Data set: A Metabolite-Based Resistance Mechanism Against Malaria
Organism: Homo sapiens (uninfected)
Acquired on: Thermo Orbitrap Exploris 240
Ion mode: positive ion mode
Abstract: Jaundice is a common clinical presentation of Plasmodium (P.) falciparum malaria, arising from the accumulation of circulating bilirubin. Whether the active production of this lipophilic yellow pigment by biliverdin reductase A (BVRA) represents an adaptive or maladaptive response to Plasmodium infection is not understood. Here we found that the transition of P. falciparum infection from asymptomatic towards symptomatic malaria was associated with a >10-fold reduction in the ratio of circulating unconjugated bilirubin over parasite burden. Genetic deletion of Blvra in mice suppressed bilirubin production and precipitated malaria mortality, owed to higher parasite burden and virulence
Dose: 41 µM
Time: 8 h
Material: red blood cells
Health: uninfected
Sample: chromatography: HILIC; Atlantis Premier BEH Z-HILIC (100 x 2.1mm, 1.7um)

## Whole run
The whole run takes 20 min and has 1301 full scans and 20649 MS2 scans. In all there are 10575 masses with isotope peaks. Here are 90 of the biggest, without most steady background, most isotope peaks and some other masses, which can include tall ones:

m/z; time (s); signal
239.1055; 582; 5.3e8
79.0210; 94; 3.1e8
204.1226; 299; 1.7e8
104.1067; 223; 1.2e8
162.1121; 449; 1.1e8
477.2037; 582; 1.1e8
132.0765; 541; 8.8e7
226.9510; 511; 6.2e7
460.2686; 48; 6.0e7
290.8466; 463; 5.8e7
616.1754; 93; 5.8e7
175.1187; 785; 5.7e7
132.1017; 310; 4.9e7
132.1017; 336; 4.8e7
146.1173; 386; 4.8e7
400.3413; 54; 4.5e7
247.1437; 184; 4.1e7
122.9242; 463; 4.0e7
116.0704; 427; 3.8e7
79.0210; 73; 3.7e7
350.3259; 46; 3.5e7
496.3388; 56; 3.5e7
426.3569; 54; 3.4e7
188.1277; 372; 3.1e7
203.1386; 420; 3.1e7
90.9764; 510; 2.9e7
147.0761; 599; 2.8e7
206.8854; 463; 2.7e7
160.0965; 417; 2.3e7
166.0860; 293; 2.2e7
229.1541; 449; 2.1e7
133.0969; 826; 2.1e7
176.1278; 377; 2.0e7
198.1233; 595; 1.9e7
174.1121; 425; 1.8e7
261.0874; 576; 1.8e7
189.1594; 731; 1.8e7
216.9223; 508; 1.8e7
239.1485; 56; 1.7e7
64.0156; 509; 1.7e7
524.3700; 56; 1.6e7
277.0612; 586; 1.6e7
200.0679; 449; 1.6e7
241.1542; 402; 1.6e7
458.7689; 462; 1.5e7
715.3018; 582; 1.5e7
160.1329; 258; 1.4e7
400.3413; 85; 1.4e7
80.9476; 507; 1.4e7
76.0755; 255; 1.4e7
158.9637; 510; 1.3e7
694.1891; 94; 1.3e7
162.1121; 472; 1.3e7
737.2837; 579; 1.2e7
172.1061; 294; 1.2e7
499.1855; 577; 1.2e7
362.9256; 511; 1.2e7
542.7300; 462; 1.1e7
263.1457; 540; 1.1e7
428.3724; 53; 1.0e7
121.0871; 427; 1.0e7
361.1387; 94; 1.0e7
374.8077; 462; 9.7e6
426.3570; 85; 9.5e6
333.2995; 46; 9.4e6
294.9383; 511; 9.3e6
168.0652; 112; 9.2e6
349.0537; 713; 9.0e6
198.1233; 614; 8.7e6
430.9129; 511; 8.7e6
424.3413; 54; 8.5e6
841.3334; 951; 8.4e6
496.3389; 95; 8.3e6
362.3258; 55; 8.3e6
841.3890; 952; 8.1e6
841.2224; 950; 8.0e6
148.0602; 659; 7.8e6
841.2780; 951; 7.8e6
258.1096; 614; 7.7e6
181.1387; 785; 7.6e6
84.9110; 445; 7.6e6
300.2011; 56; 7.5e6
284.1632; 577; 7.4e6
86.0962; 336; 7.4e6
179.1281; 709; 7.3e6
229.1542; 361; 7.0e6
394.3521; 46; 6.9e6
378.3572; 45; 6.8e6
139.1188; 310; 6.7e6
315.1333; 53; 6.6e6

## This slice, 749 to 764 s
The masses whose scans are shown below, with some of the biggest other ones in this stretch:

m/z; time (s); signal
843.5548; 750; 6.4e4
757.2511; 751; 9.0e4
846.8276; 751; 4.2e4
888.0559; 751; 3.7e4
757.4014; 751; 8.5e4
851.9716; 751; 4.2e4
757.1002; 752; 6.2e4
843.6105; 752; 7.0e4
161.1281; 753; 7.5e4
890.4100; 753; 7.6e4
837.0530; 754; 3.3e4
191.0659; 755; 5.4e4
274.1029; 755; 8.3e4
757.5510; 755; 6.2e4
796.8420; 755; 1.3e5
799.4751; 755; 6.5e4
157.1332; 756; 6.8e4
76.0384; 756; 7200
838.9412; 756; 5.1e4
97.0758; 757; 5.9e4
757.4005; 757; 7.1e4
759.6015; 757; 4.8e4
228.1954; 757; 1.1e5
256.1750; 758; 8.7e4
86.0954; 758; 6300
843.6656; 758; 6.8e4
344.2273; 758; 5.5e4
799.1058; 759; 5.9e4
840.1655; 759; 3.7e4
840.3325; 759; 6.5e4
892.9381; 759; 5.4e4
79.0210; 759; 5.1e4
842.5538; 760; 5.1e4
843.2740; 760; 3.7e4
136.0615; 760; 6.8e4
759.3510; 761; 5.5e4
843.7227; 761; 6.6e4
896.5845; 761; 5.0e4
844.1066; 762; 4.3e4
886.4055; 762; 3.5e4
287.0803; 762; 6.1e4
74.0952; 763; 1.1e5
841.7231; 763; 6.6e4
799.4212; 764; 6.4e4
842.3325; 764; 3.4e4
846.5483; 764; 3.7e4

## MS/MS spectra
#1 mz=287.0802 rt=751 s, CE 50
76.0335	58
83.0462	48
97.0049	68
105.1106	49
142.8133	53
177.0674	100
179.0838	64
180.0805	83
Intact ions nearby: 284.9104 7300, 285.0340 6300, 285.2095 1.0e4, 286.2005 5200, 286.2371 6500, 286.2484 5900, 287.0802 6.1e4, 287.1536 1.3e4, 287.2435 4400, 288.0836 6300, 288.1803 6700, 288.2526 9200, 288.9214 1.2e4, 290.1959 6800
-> Ion formula probably C9H21O6P2+. This scan alone may not settle the call. Much of the strong signal is not assigned to this ion.

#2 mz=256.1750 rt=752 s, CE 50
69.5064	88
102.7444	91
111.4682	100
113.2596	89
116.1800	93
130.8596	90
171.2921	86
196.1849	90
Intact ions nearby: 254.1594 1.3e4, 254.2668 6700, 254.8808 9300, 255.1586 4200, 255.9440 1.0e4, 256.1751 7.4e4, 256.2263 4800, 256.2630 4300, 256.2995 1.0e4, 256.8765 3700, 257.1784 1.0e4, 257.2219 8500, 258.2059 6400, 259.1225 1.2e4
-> Composition C10H26NO6+; not identified further. Another ion of the same compound would help confirm this. Much of the strong signal is not assigned to this ion.

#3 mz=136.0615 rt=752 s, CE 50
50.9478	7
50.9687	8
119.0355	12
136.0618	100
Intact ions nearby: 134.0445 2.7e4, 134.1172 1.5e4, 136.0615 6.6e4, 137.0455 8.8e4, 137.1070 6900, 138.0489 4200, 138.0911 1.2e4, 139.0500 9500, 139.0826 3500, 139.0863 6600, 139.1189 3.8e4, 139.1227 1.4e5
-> Composition C5H6N5+; not identified further.

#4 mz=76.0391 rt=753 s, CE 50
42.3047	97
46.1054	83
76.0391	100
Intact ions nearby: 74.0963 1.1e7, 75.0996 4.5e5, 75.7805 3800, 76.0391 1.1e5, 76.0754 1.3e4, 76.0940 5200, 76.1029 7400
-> Ion formula probably C2H6NO2+. Possibly formed in the source.

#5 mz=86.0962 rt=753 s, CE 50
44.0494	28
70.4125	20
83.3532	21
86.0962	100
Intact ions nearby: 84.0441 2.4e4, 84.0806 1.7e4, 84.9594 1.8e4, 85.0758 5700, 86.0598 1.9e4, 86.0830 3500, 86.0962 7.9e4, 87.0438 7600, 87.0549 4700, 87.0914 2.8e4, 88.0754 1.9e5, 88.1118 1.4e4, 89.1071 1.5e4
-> Composition C5H12N+; not identified further. This scan alone may not settle the call.

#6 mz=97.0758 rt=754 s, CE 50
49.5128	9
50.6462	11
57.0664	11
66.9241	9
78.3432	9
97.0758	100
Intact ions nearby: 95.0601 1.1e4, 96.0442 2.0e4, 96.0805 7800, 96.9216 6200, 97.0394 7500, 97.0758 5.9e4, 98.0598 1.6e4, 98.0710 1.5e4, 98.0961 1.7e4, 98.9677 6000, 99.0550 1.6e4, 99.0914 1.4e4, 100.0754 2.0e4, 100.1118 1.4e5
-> Composition C5H9N2+; not identified further. This scan alone may not settle the call.

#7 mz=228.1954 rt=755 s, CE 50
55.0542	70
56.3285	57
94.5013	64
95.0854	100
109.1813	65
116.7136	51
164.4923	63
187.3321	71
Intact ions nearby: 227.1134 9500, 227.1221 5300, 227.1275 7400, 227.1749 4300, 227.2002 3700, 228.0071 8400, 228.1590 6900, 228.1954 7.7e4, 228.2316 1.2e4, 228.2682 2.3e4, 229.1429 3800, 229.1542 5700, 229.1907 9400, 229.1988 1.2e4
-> Composition C13H26NO2+; not identified further. This scan alone may not settle the call. Much of the strong signal is not assigned to this ion.

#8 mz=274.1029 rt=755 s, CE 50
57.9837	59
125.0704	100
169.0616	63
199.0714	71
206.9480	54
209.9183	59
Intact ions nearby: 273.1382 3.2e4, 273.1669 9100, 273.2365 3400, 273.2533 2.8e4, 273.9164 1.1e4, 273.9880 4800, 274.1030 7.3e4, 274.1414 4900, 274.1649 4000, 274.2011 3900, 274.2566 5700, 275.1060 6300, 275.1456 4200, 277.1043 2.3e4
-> Ion formula probably C10H16N3O6+. This scan alone may not settle the call.

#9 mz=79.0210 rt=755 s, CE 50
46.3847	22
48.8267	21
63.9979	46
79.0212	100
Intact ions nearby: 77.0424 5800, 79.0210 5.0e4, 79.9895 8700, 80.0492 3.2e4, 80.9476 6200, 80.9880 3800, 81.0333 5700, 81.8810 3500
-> Likely Dimethyl sulfoxide, C[S+](C)[O-] (C2H6OS, [M+H]+). This scan alone may not settle the call. Estimated probability 0.84.
Ranked candidates for C2H6OS [M+H]+: Dimethyl sulfoxide, C[S+](C)[O-] (84%); not listed (16%)

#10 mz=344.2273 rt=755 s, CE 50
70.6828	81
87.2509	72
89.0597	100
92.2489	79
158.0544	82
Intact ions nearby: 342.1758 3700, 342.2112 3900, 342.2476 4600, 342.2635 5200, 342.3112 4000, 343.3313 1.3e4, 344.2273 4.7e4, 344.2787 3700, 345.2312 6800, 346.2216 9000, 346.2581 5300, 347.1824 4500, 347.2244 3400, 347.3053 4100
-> Ion formula probably C14H34NO8+. This scan alone may not settle the call. Much of the strong signal is not assigned to this ion.

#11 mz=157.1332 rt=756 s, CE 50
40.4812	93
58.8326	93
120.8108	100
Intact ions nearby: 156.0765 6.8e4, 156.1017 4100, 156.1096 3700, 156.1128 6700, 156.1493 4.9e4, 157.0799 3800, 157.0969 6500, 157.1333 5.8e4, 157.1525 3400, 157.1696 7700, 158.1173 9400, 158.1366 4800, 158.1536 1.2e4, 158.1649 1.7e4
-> Composition C8H17N2O+; not identified further. This scan alone may not settle the call. Much of the strong signal is not assigned to this ion.

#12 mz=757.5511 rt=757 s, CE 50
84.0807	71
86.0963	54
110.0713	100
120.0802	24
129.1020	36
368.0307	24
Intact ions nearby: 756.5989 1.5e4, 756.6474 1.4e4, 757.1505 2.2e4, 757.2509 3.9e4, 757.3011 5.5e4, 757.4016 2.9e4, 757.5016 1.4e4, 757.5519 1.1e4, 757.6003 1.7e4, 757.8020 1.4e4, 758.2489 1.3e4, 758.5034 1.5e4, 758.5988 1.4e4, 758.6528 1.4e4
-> By mass alone: 129.1020 C6H13N2O+, 120.0802 C8H10N+, 110.0713 C5H8N3+, 86.0963 C5H12N+, 84.0807 C5H10N+. The spectrum may be mixed.

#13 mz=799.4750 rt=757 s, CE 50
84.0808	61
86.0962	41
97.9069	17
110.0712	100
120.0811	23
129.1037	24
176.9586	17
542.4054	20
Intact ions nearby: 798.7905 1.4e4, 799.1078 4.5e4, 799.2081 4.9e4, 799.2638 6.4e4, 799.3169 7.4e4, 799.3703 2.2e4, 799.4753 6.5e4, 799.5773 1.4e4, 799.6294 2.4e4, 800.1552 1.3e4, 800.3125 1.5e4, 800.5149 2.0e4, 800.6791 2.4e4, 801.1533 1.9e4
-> By mass alone: 110.0712 C5H8N3+, 86.0962 C5H12N+, 84.0808 C5H10N+. The spectrum may be mixed.

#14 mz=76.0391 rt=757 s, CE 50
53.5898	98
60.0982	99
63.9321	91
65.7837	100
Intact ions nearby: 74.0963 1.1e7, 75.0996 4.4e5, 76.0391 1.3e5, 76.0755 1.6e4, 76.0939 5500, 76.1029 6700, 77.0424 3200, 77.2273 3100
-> Ion formula probably C2H6NO2+. Possibly formed in the source. Much of the strong signal is not assigned to this ion.

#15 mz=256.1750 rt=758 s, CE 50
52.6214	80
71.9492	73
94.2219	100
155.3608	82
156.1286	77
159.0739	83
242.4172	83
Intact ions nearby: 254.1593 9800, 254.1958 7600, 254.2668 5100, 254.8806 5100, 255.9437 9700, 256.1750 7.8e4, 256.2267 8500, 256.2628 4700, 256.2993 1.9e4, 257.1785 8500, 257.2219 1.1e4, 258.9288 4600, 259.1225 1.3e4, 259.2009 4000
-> Ion formula probably C10H26NO6+. Another ion of the same compound would help confirm this. Much of the strong signal is not assigned to this ion.

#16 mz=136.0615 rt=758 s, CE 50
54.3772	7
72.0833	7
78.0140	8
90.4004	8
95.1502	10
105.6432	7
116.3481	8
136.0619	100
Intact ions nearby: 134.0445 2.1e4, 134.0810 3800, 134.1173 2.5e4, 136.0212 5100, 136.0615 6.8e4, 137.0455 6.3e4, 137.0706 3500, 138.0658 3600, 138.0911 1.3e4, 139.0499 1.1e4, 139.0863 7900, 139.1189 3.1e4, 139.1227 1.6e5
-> Composition C5H6N5+; not identified further. This scan alone may not settle the call.

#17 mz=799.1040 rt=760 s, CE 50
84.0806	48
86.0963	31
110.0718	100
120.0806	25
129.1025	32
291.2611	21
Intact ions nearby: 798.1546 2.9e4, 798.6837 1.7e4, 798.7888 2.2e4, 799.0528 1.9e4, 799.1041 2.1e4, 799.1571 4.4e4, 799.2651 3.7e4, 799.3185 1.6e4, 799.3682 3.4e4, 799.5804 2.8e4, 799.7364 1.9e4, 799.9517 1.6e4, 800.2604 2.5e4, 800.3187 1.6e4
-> By mass alone: 129.1025 C6H13N2O+, 120.0806 C8H10N+, 86.0963 C5H12N+, 84.0806 C5H10N+. The spectrum may be mixed.

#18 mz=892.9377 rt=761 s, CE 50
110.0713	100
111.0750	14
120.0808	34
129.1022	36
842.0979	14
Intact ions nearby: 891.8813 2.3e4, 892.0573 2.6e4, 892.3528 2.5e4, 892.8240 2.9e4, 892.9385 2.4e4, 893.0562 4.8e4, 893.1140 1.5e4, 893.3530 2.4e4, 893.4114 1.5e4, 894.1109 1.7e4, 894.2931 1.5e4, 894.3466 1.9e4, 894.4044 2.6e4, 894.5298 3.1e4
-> By mass alone: 129.1022 C6H13N2O+, 120.0808 C8H10N+, 110.0713 C5H8N3+. The spectrum may be mixed.

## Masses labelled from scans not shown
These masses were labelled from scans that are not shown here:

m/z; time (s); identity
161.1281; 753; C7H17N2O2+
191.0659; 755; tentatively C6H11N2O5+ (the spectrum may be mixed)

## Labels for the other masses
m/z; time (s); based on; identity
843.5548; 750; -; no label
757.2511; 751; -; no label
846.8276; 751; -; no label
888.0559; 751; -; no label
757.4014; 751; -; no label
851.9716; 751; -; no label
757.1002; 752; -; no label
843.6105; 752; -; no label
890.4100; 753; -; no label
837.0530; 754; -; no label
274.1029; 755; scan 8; tentatively C10H16N3O6+
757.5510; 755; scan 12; no label
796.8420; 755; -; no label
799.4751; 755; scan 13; no label
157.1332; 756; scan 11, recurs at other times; probably C8H17N2O+ (the spectrum may be mixed) (perhaps background, or a peak's tail)
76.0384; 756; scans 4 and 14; tentatively C2H6NO2+
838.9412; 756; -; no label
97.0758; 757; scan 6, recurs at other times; probably C5H9N2+ (perhaps background, or a peak's tail)
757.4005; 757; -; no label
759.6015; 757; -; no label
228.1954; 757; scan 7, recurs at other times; probably C13H26NO2+ (the spectrum may be mixed) (perhaps background, or a peak's tail)
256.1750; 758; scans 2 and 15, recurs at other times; probably C10H26NO6+ (the spectrum may be mixed) (perhaps background, or a peak's tail)
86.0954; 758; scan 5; probably C5H12N+
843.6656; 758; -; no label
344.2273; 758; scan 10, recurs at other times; tentatively C14H34NO8+ (the spectrum may be mixed) (perhaps background, or a peak's tail)
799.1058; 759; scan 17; no label
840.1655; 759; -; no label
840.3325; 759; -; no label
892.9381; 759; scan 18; no label
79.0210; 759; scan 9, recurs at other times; likely Dimethyl sulfoxide, C2H6OS [M+H]+, usually a lab contaminant (perhaps background, or a peak's tail)
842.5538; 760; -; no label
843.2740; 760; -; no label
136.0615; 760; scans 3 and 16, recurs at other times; probably C5H6N5+ (perhaps background, or a peak's tail)
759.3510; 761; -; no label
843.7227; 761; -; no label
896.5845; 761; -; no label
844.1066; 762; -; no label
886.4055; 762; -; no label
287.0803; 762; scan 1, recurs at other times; tentatively C9H21O6P2+ (the spectrum may be mixed) (perhaps background, or a peak's tail)
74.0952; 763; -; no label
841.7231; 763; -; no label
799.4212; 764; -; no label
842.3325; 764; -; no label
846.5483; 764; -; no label